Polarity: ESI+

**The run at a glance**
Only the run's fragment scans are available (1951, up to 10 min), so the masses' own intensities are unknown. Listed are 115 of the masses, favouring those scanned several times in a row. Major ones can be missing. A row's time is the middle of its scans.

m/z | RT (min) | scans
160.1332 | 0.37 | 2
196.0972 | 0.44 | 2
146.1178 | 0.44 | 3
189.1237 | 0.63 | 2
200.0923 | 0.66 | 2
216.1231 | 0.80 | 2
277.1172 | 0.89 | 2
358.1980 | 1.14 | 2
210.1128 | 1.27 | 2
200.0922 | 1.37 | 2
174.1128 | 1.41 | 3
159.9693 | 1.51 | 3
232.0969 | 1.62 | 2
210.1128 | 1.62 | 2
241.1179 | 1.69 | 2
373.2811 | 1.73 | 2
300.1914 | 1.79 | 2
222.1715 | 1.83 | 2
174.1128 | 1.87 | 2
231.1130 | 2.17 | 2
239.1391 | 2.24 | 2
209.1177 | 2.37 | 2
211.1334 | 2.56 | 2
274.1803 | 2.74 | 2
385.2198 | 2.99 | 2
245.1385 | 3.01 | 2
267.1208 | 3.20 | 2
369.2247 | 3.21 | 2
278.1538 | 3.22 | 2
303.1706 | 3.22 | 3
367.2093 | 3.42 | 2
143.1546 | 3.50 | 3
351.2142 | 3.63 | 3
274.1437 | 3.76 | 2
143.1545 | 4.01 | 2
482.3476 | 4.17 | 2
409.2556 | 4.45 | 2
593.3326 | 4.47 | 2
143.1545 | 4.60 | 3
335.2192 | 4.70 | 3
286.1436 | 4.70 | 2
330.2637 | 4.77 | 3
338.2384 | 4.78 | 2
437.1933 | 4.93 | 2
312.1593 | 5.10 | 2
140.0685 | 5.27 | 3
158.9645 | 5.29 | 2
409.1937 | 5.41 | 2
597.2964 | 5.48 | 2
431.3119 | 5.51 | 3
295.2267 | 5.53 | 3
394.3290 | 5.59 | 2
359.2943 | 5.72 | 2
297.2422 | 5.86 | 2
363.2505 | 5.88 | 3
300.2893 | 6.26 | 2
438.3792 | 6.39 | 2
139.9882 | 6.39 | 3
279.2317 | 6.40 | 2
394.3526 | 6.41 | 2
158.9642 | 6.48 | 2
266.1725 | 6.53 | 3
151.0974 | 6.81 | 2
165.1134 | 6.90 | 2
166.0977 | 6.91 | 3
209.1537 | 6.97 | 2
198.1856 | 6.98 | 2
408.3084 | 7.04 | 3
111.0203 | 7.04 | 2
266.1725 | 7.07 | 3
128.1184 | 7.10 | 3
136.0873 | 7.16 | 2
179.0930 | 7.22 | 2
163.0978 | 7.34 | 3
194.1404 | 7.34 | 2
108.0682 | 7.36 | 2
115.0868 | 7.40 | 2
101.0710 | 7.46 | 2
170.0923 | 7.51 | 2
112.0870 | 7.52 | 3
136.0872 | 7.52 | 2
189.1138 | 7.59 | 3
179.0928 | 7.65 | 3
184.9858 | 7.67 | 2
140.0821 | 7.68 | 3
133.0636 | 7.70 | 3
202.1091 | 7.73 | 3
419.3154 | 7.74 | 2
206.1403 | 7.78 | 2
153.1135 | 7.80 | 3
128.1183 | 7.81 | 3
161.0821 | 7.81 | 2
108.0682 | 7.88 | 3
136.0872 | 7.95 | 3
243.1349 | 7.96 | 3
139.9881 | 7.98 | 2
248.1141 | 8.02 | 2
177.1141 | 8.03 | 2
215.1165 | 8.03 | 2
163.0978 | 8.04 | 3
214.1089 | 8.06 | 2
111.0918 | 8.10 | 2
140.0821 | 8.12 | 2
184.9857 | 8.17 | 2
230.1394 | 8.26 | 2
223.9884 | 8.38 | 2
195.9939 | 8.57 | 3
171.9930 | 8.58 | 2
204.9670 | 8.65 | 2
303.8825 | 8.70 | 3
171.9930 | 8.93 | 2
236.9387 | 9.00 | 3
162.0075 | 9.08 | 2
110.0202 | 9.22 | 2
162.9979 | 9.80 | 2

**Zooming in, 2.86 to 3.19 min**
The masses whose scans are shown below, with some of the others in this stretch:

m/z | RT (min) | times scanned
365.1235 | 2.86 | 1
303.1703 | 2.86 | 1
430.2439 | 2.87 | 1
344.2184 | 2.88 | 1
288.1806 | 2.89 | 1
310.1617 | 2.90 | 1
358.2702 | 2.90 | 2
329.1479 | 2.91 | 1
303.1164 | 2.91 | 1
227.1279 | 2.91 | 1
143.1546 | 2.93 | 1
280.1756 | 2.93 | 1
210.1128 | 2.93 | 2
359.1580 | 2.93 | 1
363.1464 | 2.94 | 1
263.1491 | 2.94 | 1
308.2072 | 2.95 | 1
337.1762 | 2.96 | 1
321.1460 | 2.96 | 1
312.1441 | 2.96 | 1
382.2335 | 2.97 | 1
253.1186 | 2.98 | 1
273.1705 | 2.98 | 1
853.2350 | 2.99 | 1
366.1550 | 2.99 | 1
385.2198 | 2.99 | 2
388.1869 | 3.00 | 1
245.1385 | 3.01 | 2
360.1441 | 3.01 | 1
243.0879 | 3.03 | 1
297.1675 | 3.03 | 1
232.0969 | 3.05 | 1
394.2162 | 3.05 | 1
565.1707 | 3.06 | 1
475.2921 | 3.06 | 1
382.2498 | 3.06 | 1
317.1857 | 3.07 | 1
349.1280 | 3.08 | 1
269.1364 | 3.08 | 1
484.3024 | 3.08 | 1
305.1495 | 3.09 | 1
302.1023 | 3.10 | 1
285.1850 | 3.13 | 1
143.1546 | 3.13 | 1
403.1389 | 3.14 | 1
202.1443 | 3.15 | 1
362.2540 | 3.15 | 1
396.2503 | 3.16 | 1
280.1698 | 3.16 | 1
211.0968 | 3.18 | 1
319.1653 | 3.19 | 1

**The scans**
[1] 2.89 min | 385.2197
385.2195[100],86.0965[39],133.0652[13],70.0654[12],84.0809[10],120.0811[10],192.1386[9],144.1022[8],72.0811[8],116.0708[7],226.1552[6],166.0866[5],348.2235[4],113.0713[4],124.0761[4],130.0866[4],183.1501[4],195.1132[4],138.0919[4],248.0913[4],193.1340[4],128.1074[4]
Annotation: Ranked ion formulas (unconfirmed): C16H29N6O5+, score 0.23. Low-mass fragments fit 166.0866 C9H12NO2+, 144.1022 C7H14NO2+, 138.0919 C8H12NO+, 130.0866 C6H12NO2+, 128.1074 C7H14NO+, 124.0761 C7H10NO+, 120.0811 C8H10N+, 116.0708 C5H10NO2+, 113.0713 C5H9N2O+, 86.0965 C5H12N+, 84.0809 C5H10N+, 72.0811 C4H10N+, 70.0654 C4H8N+. Often a marker: 120.0811 (phenylalanine immonium), 84.0809 (lysine or pipecolate immonium), 70.0654 (proline immonium); isomers are possible.

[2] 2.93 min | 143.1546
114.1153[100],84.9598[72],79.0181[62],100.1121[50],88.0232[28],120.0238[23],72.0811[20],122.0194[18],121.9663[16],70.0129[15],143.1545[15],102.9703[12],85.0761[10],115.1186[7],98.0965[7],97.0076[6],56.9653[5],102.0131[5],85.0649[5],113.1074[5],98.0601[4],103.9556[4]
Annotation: Ion C8H19N2+, likely [M+H]+ of C8H18N2; structure open. Some main peaks are unassigned, so the spectrum may be mixed.

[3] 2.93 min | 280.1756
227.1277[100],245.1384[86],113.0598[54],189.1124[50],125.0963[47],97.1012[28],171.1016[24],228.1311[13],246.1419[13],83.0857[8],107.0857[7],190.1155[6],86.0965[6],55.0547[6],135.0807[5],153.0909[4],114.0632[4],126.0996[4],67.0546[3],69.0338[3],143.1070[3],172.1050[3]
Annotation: The ion is C12H26NO6+. Confidence 1.00.
Peak assignments: 245.1384: C12H21O5+; 227.1277: C12H19O4+; 189.1124: C9H17O4+; 171.1016: C9H15O3+; 135.0807: C9H11O+; 125.0963: C8H13O+; 113.0598: C6H9O2+; 107.0857: C8H11+; 97.1012: C7H13+; 83.0857: C6H11+; 55.0547: C4H7+

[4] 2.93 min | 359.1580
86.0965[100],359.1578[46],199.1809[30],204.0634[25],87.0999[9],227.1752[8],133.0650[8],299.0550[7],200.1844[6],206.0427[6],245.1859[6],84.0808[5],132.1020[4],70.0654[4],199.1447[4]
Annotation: Ion C17H24N2NaO5+, likely [M+Na]+ of C17H24N2O5; structure open. Confidence 0.76.
Peak assignments: 359.1578: C17H24N2NaO5+ precursor; 206.0427: C8H9NNaO4+; 204.0634: C9H11NNaO3+; 133.0650: C9H9O+; 132.1020: C6H14NO2+; 86.0965: C5H12N+; 84.0808: C5H10N+

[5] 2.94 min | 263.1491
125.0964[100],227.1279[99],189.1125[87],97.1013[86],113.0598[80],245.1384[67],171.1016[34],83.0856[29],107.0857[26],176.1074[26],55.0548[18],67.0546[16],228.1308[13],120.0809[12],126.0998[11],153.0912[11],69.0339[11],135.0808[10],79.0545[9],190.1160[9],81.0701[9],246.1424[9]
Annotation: Tentative: MG 9:1;O2 (C12H22O6, [M+H]+). The places of the oxygens and of any double bond are not determined. Class: monoacylglycerol.
Peak assignments: 245.1384: C12H21O5+; 227.1279: C12H19O4+; 189.1125: C9H17O4+; 171.1016: C9H15O3+; 153.0912: C9H13O2+; 135.0808: C9H11O+; 125.0964: C8H13O+; 107.0857: C8H11+; 97.1013: C7H13+; 83.0856: C6H11+; 81.0701: C6H9+; 79.0545: C6H7+; 69.0339: C4H5O+; 67.0546: C5H7+; 55.0548: C4H7+

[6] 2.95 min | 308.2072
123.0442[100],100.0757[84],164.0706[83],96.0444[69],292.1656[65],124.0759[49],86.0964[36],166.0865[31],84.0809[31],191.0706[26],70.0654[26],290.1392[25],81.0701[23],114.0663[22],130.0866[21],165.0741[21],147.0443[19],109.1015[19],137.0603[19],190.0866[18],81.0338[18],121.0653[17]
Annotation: Low-mass fragments fit 130.0866 C6H12NO2+, 114.0663 C4H8N3O+, 100.0757 C5H10NO+, 96.0444 C5H6NO+, 86.0964 C5H12N+, 84.0809 C5H10N+, 81.0701 C6H9+, 81.0338 C5H5O+, 70.0654 C4H8N+. Often a marker: 86.0964 (leucine or isoleucine immonium), 84.0809 (lysine or pipecolate immonium), 70.0654 (proline immonium); isomers are possible.

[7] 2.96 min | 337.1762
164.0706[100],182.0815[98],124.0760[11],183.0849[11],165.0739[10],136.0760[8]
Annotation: Appears at about the same time as scan 4, and the two masses fit one molecule, C17H24N2O5, as [M+Na]+ there and [M+H]+ here. The ion is then C17H25N2O5+.
Peak assignments: 182.0815: C9H12NO3+; 164.0706: C9H10NO2+; 136.0760: C8H10NO+; 124.0760: C7H10NO+

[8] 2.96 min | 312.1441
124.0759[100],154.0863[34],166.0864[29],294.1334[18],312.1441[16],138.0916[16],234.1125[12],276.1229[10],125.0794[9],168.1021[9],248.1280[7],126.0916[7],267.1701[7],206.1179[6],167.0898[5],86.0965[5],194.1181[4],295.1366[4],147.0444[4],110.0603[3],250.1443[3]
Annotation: The ion is C15H22NO6+. Confidence 1.00.
Peak assignments: 312.1441: C15H22NO6+ precursor; 294.1334: C15H20NO5+; 276.1229: C15H18NO4+; 248.1280: C14H18NO3+; 234.1125: C13H16NO3+; 206.1179: C12H16NO2+; 168.1021: C9H14NO2+; 166.0864: C9H12NO2+; 154.0863: C8H12NO2+; 138.0916: C8H12NO+; 126.0916: C7H12NO+; 124.0759: C7H10NO+; 86.0965: C5H12N+
Ranked candidates for C15H21NO6 [M+H]+: 0.14 Domoic acid, CC(=CC=CC(C)C(=O)O)C1CNC(C(=O)O)C1CC(=O)O; 0.86 something else

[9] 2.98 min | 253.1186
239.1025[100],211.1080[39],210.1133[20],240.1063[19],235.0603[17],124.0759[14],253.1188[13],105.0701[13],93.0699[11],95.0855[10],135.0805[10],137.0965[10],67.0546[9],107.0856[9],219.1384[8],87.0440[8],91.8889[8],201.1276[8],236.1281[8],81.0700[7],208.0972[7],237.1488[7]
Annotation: Ion formula probably C12H17N2O4+. Confidence 0.53.
Peak assignments: 253.1188: C12H17N2O4+ precursor; 239.1025: C11H15N2O4+; 211.1080: C10H15N2O3+; 210.1133: C11H16NO3+; 208.0972: C11H14NO3+; 137.0965: C9H13O+; 135.0805: C9H11O+; 124.0759: C7H10NO+; 107.0856: C8H11+; 105.0701: C8H9+; 95.0855: C7H11+; 93.0699: C7H9+; 87.0440: C4H7O2+; 81.0700: C6H9+; 67.0546: C5H7+

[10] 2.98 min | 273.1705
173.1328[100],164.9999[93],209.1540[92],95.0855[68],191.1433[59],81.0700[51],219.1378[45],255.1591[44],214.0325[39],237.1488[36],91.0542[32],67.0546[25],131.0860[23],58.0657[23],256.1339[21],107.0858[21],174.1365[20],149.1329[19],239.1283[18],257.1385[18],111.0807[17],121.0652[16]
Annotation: Ion C14H25O5+, likely [M+H]+ of C14H24O5; structure open. Confidence 0.94.
Peak assignments: 257.1385: C13H21O5+; 255.1591: C14H23O4+; 239.1283: C13H19O4+; 237.1488: C14H21O3+; 219.1378: C14H19O2+; 209.1540: C13H21O2+; 191.1433: C13H19O+; 173.1328: C13H17+; 149.1329: C11H17+; 131.0860: C10H11+; 121.0652: C8H9O+; 111.0807: C7H11O+; 107.0858: C8H11+; 95.0855: C7H11+; 91.0542: C7H7+; 81.0700: C6H9+; 67.0546: C5H7+

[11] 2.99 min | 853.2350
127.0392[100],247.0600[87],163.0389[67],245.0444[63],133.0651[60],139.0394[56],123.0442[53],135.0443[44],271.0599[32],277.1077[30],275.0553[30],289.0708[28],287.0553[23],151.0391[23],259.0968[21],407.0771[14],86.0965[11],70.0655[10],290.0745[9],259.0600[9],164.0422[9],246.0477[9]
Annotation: Low-mass fragments fit 139.0394 C7H7O3+, 127.0392 C6H7O3+, 123.0442 C7H7O2+, 86.0965 C5H12N+, 70.0655 C4H8N+.

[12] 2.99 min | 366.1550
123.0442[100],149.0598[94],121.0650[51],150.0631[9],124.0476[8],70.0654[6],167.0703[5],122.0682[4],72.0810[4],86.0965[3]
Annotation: Ion C18H24NO7+, likely [M+NH4]+ of C18H20O7; structure open. Confidence 0.93.
Peak assignments: 167.0703: C9H11O3+; 149.0598: C9H9O2+; 123.0442: C7H7O2+; 121.0650: C8H9O+

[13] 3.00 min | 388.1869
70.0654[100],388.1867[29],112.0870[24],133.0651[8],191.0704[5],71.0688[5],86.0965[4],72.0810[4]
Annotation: Ion formula probably C20H26N3O5+. This ion alone may not settle the call. Confidence 0.53.
Peak assignments: 388.1867: C20H26N3O5+ precursor; 191.0704: C11H11O3+; 133.0651: C9H9O+; 112.0870: C5H10N3+; 70.0654: C4H8N+

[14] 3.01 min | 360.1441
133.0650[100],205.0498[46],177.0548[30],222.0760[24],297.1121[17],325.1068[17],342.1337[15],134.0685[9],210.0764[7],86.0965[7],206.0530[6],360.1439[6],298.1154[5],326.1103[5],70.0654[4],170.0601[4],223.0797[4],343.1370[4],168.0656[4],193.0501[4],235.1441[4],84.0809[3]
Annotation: The ion is C19H22NO6+. Confidence 0.92.
Peak assignments: 360.1439: C19H22NO6+ precursor; 342.1337: C19H20NO5+; 325.1068: C19H17O5+; 297.1121: C18H17O4+; 222.0760: C11H12NO4+; 210.0764: C10H12NO4+; 205.0498: C11H9O4+; 177.0548: C10H9O3+; 170.0601: C11H8NO+; 133.0650: C9H9O+

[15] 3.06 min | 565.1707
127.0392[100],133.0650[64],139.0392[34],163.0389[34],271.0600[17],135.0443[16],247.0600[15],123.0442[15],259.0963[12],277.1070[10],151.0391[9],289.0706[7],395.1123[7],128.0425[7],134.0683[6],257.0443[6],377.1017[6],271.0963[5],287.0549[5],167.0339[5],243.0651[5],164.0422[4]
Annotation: Ion C30H29O11+, likely [M+H]+ of C30H28O11; structure open. Confidence 0.78.
Peak assignments: 395.1123: C22H19O7+; 377.1017: C22H17O6+; 289.0706: C15H13O6+; 287.0549: C15H11O6+; 277.1070: C15H17O5+; 271.0963: C16H15O4+; 271.0600: C15H11O5+; 259.0963: C15H15O4+; 257.0443: C14H9O5+; 247.0600: C13H11O5+; 243.0651: C14H11O4+; 167.0339: C8H7O4+; 163.0389: C9H7O3+; 151.0391: C8H7O3+; 139.0392: C7H7O3+; 135.0443: C8H7O2+; 133.0650: C9H9O+; 127.0392: C6H7O3+; 123.0442: C7H7O2+

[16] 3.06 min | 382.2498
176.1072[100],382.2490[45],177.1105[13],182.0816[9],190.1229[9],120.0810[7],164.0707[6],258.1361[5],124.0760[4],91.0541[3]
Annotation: Ranked ion formulas (unconfirmed): C23H32N3O2+, score 0.35. Low-mass fragments fit 120.0810 C8H10N+.

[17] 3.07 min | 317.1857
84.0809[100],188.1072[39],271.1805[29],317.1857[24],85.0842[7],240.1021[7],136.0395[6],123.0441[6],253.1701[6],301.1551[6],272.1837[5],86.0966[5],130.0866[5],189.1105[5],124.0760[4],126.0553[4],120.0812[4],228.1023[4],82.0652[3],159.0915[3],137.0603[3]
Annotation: Level 4: C18H24N2O3 | [M+H]+.
Peak assignments: 317.1857: C18H25N2O3+ precursor; 301.1551: C17H21N2O3+; 271.1805: C17H23N2O+; 253.1701: C17H21N2+; 240.1021: C15H14NO2+; 188.1072: C12H14NO+; 136.0395: C7H6NO2+; 130.0866: C6H12NO2+; 124.0760: C7H10NO+; 123.0441: C7H7O2+; 86.0966: C5H12N+; 84.0809: C5H10N+

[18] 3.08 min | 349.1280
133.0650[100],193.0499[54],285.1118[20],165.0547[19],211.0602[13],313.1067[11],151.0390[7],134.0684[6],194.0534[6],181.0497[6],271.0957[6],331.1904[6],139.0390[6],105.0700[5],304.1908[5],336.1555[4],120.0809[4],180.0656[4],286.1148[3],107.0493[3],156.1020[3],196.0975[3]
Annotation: Ion C18H21O7+, likely [M+H]+ of C18H20O7; structure open. Confidence 0.95.
Peak assignments: 313.1067: C18H17O5+; 285.1118: C17H17O4+; 211.0602: C10H11O5+; 193.0499: C10H9O4+; 181.0497: C9H9O4+; 165.0547: C9H9O3+; 151.0390: C8H7O3+; 139.0390: C7H7O3+; 133.0650: C9H9O+; 105.0700: C8H9+

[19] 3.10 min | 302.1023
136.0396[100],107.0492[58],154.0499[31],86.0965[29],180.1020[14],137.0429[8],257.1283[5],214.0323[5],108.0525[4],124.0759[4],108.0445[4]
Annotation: Ion C16H16NO5+, likely [M+H]+ of C16H15NO5; structure open. Confidence 0.98. Likely class: Benzene and substituted derivatives.
Peak assignments: 154.0499: C7H8NO3+; 136.0396: C7H6NO2+; 107.0492: C7H7O+

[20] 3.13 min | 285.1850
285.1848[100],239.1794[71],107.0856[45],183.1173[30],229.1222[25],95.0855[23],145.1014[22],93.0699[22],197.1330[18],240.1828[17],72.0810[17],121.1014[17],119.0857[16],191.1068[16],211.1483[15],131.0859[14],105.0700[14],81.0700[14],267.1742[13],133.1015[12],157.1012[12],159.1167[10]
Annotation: The ion is C19H25O2+. Confidence 1.00.
Peak assignments: 285.1848: C19H25O2+ precursor; 267.1742: C19H23O+; 239.1794: C18H23+; 229.1222: C15H17O2+; 211.1483: C16H19+; 197.1330: C15H17+; 191.1068: C12H15O2+; 183.1173: C14H15+; 159.1167: C12H15+; 157.1012: C12H13+; 145.1014: C11H13+; 133.1015: C10H13+; 131.0859: C10H11+; 121.1014: C9H13+; 119.0857: C9H11+; 107.0856: C8H11+; 105.0700: C8H9+; 95.0855: C7H11+; 93.0699: C7H9+; 81.0700: C6H9+

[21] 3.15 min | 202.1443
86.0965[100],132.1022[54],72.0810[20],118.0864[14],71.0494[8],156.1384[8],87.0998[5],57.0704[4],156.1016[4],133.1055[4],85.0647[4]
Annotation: Ion C10H20NO3+, likely [M+H]+ of C10H19NO3; structure open. Confidence 0.96. Likely class: Carboxylic acids and derivatives.
Peak assignments: 156.1384: C9H18NO+; 156.1016: C8H14NO2+; 132.1022: C6H14NO2+; 118.0864: C5H12NO2+; 86.0965: C5H12N+; 72.0810: C4H10N+; 71.0494: C4H7O+; 57.0704: C4H9+

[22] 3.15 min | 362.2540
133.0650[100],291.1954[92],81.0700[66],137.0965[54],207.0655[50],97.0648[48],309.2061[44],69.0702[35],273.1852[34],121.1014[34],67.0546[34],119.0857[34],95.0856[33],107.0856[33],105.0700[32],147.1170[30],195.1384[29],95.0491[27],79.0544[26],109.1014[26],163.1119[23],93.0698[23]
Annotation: The ion is C18H36NO6+. Confidence 1.00.
Peak assignments: 309.2061: C18H29O4+; 291.1954: C18H27O3+; 273.1852: C18H25O2+; 195.1384: C12H19O2+; 163.1119: C11H15O+; 147.1170: C11H15+; 137.0965: C9H13O+; 133.0650: C9H9O+; 121.1014: C9H13+; 119.0857: C9H11+; 109.1014: C8H13+; 107.0856: C8H11+; 105.0700: C8H9+; 97.0648: C6H9O+; 95.0856: C7H11+; 95.0491: C6H7O+; 93.0698: C7H9+; 81.0700: C6H9+; 79.0544: C6H7+; 69.0702: C5H9+; 67.0546: C5H7+

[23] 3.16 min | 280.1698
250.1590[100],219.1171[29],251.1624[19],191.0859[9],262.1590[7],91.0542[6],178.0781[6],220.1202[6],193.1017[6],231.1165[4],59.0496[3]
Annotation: Ion C19H22NO+, likely [M+H]+ of C19H21NO; structure open. Confidence 0.94.
Peak assignments: 262.1590: C19H20N+; 250.1590: C18H20N+; 231.1165: C18H15+; 219.1171: C17H15+; 193.1017: C15H13+; 191.0859: C15H11+; 91.0542: C7H7+

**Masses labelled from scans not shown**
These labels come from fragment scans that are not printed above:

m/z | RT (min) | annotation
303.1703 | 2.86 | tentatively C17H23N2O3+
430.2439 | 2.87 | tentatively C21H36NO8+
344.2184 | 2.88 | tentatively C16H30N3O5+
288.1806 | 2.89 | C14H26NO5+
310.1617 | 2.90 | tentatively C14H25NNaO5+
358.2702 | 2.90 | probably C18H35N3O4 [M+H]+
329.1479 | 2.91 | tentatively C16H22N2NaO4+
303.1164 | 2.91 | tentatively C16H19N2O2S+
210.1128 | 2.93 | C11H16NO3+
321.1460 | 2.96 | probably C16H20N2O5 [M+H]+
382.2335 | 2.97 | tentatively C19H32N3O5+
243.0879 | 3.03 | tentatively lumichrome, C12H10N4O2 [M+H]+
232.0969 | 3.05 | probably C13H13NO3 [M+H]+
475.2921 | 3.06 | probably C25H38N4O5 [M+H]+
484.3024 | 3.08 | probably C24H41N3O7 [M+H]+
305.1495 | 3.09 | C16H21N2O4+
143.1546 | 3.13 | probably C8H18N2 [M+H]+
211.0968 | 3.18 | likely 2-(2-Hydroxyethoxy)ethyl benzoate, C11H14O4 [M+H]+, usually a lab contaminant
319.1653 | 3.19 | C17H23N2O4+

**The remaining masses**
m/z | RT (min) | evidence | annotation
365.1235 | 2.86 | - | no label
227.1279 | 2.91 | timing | probably [M+H-2H2O]+ of the molecule that gives 263.1491 (tentatively MG 9:1;O2 or an isomer)
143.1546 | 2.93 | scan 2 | probably C8H18N2 [M+H]+ (the spectrum may be mixed)
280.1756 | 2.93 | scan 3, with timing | probably [M+NH4]+ of the molecule that gives 263.1491 (tentatively MG 9:1;O2 or an isomer)
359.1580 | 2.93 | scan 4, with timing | probably [M+Na]+ of the molecule that gives 337.1762 (C17H24N2O5)
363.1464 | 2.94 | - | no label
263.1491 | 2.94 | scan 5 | tentatively MG 9:1;O2 or an isomer, C12H22O6 [M+H]+
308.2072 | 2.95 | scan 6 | no label
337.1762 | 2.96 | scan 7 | probably C17H24N2O5 [M+H]+
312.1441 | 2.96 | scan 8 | C15H22NO6+
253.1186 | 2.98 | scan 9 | tentatively C12H17N2O4+
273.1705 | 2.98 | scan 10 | probably C14H24O5 [M+H]+
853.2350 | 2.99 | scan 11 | no label
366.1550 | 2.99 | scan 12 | probably C18H20O7 [M+NH4]+
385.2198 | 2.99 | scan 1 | no label
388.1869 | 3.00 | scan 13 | tentatively C20H26N3O5+
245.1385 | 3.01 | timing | probably [M+H-H2O]+ of the molecule that gives 263.1491 (tentatively MG 9:1;O2 or an isomer)
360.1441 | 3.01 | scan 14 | C19H22NO6+
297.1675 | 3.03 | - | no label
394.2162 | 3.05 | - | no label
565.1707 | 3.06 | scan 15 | probably C30H28O11 [M+H]+
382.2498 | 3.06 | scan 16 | no label
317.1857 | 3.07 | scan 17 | probably C18H24N2O3 [M+H]+
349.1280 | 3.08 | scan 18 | probably C18H20O7 [M+H]+
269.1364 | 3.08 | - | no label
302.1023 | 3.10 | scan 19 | probably C16H15NO5 [M+H]+
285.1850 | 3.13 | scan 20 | C19H25O2+
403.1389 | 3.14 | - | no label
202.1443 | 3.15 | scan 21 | probably C10H19NO3 [M+H]+
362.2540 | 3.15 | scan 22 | C18H36NO6+
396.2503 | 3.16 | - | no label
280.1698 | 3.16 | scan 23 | probably C19H21NO [M+H]+

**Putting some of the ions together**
- At 2.94 min, 4 masses probably come from one molecule, tentatively MG 9:1;O2 or an isomer (C12H22O6): 263.1491 [M+H]+, 280.1756 [M+NH4]+, 245.1385 [M+H-H2O]+ and 227.1279 [M+H-2H2O]+.
- At 2.96 min, 2 masses probably come from one molecule, C17H24N2O5: 337.1762 [M+H]+ and 359.1580 [M+Na]+.